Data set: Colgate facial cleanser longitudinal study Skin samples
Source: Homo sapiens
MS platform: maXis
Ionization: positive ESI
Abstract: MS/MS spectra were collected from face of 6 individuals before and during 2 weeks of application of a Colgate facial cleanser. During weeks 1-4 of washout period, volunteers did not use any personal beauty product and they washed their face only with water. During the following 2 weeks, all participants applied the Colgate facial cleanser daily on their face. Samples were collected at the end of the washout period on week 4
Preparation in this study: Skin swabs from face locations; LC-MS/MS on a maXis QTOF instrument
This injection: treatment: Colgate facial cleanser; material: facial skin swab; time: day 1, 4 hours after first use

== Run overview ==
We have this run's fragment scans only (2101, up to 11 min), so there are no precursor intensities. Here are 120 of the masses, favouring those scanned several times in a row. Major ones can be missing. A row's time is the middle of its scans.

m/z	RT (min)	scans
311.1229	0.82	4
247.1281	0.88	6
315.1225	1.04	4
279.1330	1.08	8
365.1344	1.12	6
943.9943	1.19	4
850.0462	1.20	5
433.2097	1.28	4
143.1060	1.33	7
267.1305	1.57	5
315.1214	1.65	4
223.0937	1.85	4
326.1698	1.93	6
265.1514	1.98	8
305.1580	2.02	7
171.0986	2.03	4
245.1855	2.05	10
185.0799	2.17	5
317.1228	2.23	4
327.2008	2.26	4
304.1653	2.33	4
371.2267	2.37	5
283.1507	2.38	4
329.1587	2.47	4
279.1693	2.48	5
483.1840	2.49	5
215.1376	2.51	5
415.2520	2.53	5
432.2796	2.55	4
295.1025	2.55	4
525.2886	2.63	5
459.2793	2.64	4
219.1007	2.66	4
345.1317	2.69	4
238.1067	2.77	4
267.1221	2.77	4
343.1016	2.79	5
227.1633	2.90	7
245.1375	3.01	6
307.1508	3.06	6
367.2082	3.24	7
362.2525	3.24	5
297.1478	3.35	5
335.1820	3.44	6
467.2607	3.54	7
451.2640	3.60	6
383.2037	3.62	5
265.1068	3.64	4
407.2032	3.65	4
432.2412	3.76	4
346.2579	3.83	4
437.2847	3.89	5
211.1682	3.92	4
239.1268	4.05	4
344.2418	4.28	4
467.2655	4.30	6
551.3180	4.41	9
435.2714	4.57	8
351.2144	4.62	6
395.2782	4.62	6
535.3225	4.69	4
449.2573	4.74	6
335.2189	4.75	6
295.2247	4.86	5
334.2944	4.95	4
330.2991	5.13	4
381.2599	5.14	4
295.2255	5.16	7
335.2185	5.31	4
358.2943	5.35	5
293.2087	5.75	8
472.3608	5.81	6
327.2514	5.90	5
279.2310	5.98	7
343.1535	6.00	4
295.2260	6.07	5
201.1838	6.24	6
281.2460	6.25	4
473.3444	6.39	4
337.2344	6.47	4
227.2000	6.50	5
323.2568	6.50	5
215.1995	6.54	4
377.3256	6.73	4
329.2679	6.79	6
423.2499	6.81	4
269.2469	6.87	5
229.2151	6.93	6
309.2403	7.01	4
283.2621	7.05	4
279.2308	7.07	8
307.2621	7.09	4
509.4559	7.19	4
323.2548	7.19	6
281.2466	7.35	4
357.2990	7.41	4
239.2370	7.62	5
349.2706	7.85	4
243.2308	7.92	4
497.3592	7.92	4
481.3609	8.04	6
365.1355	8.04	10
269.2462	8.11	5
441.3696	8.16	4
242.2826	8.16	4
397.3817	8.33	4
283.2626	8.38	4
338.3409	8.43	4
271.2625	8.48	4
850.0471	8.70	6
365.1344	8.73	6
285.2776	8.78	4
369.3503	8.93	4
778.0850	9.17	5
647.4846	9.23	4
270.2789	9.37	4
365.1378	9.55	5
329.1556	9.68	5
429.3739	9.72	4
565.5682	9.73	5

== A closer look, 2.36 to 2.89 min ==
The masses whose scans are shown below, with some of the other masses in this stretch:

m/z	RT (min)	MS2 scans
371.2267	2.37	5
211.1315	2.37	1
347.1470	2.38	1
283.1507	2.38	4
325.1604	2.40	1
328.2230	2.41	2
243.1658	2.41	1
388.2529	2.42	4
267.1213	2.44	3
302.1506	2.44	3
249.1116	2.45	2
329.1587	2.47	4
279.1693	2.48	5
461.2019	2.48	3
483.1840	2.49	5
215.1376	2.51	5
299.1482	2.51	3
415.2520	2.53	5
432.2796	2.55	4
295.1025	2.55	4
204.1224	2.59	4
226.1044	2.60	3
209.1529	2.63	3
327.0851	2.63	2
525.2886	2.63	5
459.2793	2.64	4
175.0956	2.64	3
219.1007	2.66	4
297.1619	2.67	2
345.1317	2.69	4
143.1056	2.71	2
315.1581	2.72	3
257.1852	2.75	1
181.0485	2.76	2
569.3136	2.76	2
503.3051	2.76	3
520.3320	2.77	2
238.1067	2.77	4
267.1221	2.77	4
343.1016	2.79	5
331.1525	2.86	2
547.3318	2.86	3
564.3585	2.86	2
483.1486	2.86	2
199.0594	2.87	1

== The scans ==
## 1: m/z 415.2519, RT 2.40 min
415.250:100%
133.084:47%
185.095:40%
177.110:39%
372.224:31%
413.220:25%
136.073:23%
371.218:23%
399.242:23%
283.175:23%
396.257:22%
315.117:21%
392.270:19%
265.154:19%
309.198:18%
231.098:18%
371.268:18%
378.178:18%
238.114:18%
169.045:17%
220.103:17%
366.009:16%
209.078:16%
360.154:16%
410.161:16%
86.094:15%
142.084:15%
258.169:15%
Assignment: Composition C18H39O10+; not identified further. A better scan would help confirm this. Much of the strong signal is not assigned to this ion.

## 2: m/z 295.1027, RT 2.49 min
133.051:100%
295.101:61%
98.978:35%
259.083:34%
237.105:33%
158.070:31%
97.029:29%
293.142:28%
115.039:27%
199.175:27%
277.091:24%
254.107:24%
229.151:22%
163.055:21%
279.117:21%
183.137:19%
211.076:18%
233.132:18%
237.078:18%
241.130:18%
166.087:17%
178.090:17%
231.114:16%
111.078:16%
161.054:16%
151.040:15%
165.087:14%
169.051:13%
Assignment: Best ion formula, uncertain: C11H19O9+. A better scan would help confirm this.

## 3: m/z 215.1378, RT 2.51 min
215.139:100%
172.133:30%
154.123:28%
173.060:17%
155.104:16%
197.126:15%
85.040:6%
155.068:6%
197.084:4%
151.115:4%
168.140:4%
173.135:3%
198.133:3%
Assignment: Likely Dethiobiotin, CC1NC(=O)NC1CCCCCC(=O)O (C10H18N2O3, [M+H]+).
Structure candidates for C10H18N2O3 [M+H]+, most likely first: Dethiobiotin, CC1NC(=O)NC1CCCCCC(=O)O (0.71) | not listed (0.29)
Annotated peaks: m/z 85.040 C3H5N2O+ (C7H14O2 lost) | m/z 154.123 C9H16NO+ (CH3NO2 lost) | m/z 155.068 C8H11O3+ (C2H8N2 lost) | m/z 172.133 C9H18NO2+ (HNCO lost) | m/z 197.126 C10H17N2O2+ (H2O lost) | m/z 215.139 C10H19N2O3+ precursor

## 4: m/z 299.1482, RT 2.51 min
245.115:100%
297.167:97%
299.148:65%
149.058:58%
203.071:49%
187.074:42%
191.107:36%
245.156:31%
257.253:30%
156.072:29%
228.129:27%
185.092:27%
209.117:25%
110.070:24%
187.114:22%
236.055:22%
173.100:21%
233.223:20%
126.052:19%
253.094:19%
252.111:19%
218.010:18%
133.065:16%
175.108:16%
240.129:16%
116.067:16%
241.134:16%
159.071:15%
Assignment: Best ion formula, uncertain: C15H23O6+. A better scan would help confirm this.

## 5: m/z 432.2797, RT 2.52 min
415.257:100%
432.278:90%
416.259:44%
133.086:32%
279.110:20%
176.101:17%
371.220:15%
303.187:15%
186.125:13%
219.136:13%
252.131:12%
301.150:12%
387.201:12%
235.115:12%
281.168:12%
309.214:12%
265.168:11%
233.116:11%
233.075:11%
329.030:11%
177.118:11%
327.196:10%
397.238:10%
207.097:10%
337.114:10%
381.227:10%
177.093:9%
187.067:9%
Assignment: Best ion formula, uncertain: C18H42NO10+. Another ion of the same compound would help confirm this.

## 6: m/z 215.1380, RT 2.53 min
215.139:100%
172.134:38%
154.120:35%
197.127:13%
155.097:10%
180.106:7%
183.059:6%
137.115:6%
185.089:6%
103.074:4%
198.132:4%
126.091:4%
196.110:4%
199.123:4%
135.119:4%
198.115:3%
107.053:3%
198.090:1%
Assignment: Composition C10H19N2O3+; not identified further. A better scan would help confirm this.

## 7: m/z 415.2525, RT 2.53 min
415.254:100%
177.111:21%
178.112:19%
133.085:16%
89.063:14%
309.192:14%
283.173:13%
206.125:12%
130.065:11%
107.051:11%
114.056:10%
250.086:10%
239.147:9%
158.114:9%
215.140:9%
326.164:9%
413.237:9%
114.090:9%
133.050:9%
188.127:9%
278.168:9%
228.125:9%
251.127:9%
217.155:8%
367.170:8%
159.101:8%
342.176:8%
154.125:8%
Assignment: Composition C18H39O10+; not identified further. A better scan would help confirm this.

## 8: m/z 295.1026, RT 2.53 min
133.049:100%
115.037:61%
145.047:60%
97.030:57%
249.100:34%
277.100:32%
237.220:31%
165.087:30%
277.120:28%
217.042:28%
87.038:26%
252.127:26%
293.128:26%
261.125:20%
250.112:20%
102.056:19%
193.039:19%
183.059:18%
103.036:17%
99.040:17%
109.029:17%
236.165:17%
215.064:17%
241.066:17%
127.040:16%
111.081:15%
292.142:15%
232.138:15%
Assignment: C11H19O9+; most likely C11H18O9 as [M+H]+. No structure assigned. Much of the strong signal is not assigned to this ion.

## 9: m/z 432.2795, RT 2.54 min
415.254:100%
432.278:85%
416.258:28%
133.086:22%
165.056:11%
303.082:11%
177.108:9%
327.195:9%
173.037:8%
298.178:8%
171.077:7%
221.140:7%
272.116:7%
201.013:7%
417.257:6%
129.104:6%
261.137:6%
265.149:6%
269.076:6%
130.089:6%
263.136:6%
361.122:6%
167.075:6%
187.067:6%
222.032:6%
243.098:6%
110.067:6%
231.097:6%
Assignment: Best ion formula, uncertain: C18H42NO10+. Another ion of the same compound would help confirm this.
Annotated peaks: m/z 133.086 C6H13O3+ | m/z 415.254 C18H39O10+ (NH3 lost) | m/z 432.278 C18H42NO10+ precursor

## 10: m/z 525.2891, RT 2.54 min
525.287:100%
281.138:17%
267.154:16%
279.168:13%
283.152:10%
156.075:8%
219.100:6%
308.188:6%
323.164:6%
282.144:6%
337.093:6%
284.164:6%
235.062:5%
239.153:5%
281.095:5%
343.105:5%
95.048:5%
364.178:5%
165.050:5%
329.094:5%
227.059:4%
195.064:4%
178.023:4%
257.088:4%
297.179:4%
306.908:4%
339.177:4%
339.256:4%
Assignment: Likely undecaethylene glycol, OCCOCCOCCOCCOCCOCCOCCOCCOCCOCCOCCO (C22H46O12, [M+Na]+). Another ion of the same compound would help confirm this.
Annotated peaks: m/z 95.048 C6H7O+ | m/z 195.064 C10H11O4+ | m/z 281.138 C15H21O5+ | m/z 525.287 C22H46NaO12+ precursor

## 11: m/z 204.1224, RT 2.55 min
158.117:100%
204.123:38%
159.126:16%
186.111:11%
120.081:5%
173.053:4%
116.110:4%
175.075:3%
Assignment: Composition C9H18NO4+; not identified further. Class: Carboxylic acids and derivatives.
Annotated peaks: m/z 120.081 C8H10N+ | m/z 158.117 C8H16NO2+ (CH2O2 lost) | m/z 186.111 C9H16NO3+ (H2O lost) | m/z 204.123 C9H18NO4+ precursor

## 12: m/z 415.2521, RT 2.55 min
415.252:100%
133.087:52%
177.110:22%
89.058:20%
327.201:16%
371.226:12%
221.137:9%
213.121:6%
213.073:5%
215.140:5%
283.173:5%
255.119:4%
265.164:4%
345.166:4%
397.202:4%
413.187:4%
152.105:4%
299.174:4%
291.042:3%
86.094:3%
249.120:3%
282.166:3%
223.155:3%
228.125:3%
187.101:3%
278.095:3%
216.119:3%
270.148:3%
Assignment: Composition C18H39O10+; not identified further. Class: Organooxygen compounds.
Annotated peaks: m/z 89.058 C4H9O2+ | m/z 177.110 C8H17O4+ | m/z 215.140 C15H19O+ | m/z 221.137 C10H21O5+ (C8H18O5 lost) | m/z 265.164 C12H25O6+ (C6H14O4 lost) | m/z 283.173 C12H27O7+ (C6H12O3 lost) | m/z 327.201 C14H31O8+ (C4H8O2 lost) | m/z 371.226 C16H35O9+ (C2H4O lost) | m/z 415.252 C18H39O10+ precursor

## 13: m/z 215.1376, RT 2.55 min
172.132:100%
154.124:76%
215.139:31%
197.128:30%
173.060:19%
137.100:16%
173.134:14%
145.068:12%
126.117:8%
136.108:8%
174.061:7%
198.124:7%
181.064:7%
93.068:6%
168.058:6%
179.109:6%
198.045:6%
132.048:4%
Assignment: Composition C10H19N2O3+; not identified further. A better scan would help confirm this.

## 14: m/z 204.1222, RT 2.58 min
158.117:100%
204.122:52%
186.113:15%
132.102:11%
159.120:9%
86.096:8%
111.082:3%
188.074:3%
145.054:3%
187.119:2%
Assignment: Composition C9H18NO4+; not identified further. Class: Carboxylic acids and derivatives.
Annotated peaks: m/z 86.096 C5H12N+ (C4H6O4 lost) | m/z 132.102 C6H14NO2+ (C3H4O2 lost) | m/z 158.117 C8H16NO2+ (CH2O2 lost) | m/z 186.113 C9H16NO3+ (H2O lost) | m/z 204.122 C9H18NO4+ precursor

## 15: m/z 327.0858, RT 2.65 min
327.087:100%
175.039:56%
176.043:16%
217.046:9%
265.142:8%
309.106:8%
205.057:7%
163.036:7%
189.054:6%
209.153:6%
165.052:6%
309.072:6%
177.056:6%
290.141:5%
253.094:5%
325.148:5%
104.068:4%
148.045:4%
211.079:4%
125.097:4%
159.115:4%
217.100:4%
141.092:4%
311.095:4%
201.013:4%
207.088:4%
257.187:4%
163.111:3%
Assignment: Composition C18H15O6+; not identified further.
Annotated peaks: m/z 165.052 C9H9O3+ (C9H6O3 lost) | m/z 175.039 C10H7O3+ (C8H8O3 lost) | m/z 189.054 C11H9O3+ (C7H6O3 lost) | m/z 309.072 C18H13O5+ (H2O lost) | m/z 327.087 C18H15O6+ precursor

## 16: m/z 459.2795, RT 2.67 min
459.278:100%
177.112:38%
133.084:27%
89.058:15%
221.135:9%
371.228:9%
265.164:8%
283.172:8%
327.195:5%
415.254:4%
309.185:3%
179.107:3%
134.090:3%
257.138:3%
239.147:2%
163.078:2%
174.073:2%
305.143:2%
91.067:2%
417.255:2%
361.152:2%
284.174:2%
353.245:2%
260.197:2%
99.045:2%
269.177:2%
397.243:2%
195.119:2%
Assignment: [M+H]+ of C20H42O11. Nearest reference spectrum decaethylene glycol, OCCOCCOCCOCCOCCOCCOCCOCCOCCOCCO; the fit is partial, so an isomer is as likely. Compound class: Organooxygen compounds.
Annotated peaks: m/z 89.058 C4H9O2+ | m/z 133.084 C6H13O3+ | m/z 177.112 C8H17O4+ | m/z 239.147 C10H23O6+ | m/z 265.164 C12H25O6+ (C8H18O5 lost) | m/z 283.172 C12H27O7+ (C8H16O4 lost) | m/z 371.228 C16H35O9+ (C4H8O2 lost) | m/z 397.243 C18H37O9+ (C2H6O2 lost) | m/z 415.254 C18H39O10+ (C2H4O lost) | m/z 459.278 C20H43O11+ precursor

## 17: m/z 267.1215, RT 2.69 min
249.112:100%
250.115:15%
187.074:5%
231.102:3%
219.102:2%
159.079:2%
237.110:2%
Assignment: Composition C14H19O5+; not identified further.
Annotated peaks: m/z 187.074 C12H11O2+ | m/z 249.112 C14H17O4+ (H2O lost)

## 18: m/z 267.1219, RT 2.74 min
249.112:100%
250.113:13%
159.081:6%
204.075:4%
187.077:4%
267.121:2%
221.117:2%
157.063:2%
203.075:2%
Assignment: C14H19O5+; most likely C14H18O5 as [M+H]+. No structure assigned.
Annotated peaks: m/z 249.112 C14H17O4+ (H2O lost) | m/z 267.121 C14H19O5+ precursor

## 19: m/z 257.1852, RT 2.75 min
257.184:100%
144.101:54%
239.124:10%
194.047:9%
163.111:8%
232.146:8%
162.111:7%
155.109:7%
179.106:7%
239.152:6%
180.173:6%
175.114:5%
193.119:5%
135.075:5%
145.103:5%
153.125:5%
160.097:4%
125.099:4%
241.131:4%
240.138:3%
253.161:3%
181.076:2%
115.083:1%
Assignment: Candidate ion formulas, none certain: C13H25N2O3+ 0.32.

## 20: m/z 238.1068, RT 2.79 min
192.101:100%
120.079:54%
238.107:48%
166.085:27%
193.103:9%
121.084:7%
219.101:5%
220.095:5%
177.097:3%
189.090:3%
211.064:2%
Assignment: Composition C12H16NO4+; not identified further. Class: Carboxylic acids and derivatives.
Annotated peaks: m/z 120.079 C8H10N+ (C4H6O4 lost) | m/z 166.085 C9H12NO2+ (C3H4O2 lost) | m/z 192.101 C11H14NO2+ (CH2O2 lost) | m/z 220.095 C12H14NO3+ (H2O lost) | m/z 238.107 C12H16NO4+ precursor

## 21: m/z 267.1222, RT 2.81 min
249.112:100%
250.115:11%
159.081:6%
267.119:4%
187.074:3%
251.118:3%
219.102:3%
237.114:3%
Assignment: C14H19O5+; most likely C14H18O5 as [M+H]+. No structure assigned.
Annotated peaks: m/z 249.112 C14H17O4+ (H2O lost) | m/z 267.119 C14H19O5+ precursor

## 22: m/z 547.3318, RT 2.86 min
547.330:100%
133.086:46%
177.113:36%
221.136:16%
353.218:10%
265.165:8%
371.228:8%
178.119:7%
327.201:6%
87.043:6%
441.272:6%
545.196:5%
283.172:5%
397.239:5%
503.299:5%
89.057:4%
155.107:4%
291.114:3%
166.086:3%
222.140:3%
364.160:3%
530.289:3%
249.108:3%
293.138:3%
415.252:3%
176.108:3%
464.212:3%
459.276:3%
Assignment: Composition C24H51O13+; not identified further. Class: Organooxygen compounds.
Annotated peaks: m/z 87.043 C4H7O2+ | m/z 133.086 C6H13O3+ | m/z 177.113 C8H17O4+ | m/z 221.136 C10H21O5+ | m/z 265.165 C12H25O6+ | m/z 283.172 C12H27O7+ | m/z 293.138 C16H21O5+ | m/z 327.201 C14H31O8+ | m/z 371.228 C16H35O9+ (C8H16O4 lost) | m/z 397.239 C18H37O9+ (C6H14O4 lost) | m/z 415.252 C18H39O10+ (C6H12O3 lost) | m/z 459.276 C20H43O11+ (C4H8O2 lost) | m/z 547.330 C24H51O13+ precursor

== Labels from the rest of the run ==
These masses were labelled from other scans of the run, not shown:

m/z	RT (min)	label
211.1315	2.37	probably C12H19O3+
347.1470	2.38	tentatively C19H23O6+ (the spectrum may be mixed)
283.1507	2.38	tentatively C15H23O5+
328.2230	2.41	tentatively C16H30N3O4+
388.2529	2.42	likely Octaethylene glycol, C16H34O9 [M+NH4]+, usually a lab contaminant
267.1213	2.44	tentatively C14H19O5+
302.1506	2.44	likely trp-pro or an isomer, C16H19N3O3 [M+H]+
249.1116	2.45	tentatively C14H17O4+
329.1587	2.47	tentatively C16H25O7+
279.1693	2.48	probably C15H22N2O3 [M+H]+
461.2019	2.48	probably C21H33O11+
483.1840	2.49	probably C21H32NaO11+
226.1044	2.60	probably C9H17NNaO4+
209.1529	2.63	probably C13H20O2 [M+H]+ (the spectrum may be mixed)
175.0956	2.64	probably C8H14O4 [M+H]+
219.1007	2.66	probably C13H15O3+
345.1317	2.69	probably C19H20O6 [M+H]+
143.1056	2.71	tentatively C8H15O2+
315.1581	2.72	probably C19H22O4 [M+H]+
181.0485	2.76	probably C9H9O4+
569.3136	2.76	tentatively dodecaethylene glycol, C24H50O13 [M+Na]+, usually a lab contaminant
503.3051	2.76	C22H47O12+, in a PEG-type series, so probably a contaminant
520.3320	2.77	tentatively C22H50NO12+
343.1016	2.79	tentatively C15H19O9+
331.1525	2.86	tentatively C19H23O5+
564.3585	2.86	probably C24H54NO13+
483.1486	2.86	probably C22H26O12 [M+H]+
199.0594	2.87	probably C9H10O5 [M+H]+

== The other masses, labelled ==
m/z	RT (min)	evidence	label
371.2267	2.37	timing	probably [M+H]+ of the molecule that gives 388.2529 (likely Octaethylene glycol), usually a lab contaminant
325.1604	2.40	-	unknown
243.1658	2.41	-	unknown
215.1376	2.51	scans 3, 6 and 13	likely Dethiobiotin, C10H18N2O3 [M+H]+
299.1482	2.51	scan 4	tentatively C15H23O6+
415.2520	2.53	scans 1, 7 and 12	probably C18H39O10+ (the spectrum may be mixed), in a PEG-type series, so probably a contaminant
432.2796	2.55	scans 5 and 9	tentatively C18H42NO10+
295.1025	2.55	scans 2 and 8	probably C11H18O9 [M+H]+ (the spectrum may be mixed)
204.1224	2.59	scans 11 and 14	C9H18NO4+
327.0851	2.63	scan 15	C18H15O6+
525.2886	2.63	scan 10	likely undecaethylene glycol, C22H46O12 [M+Na]+, usually a lab contaminant
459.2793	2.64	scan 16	tentatively decaethylene glycol or an isomer, C20H42O11 [M+H]+, usually a lab contaminant
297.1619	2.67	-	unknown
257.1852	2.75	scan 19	unknown
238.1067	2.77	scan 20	C12H16NO4+
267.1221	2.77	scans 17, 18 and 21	probably C14H18O5 [M+H]+
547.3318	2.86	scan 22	C24H51O13+, in a PEG-type series, so probably a contaminant

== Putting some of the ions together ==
- At 2.42 min, 2 masses probably come from one molecule, likely Octaethylene glycol (C16H34O9), usually a lab contaminant: 388.2529 [M+NH4]+ and 371.2267 [M+H]+.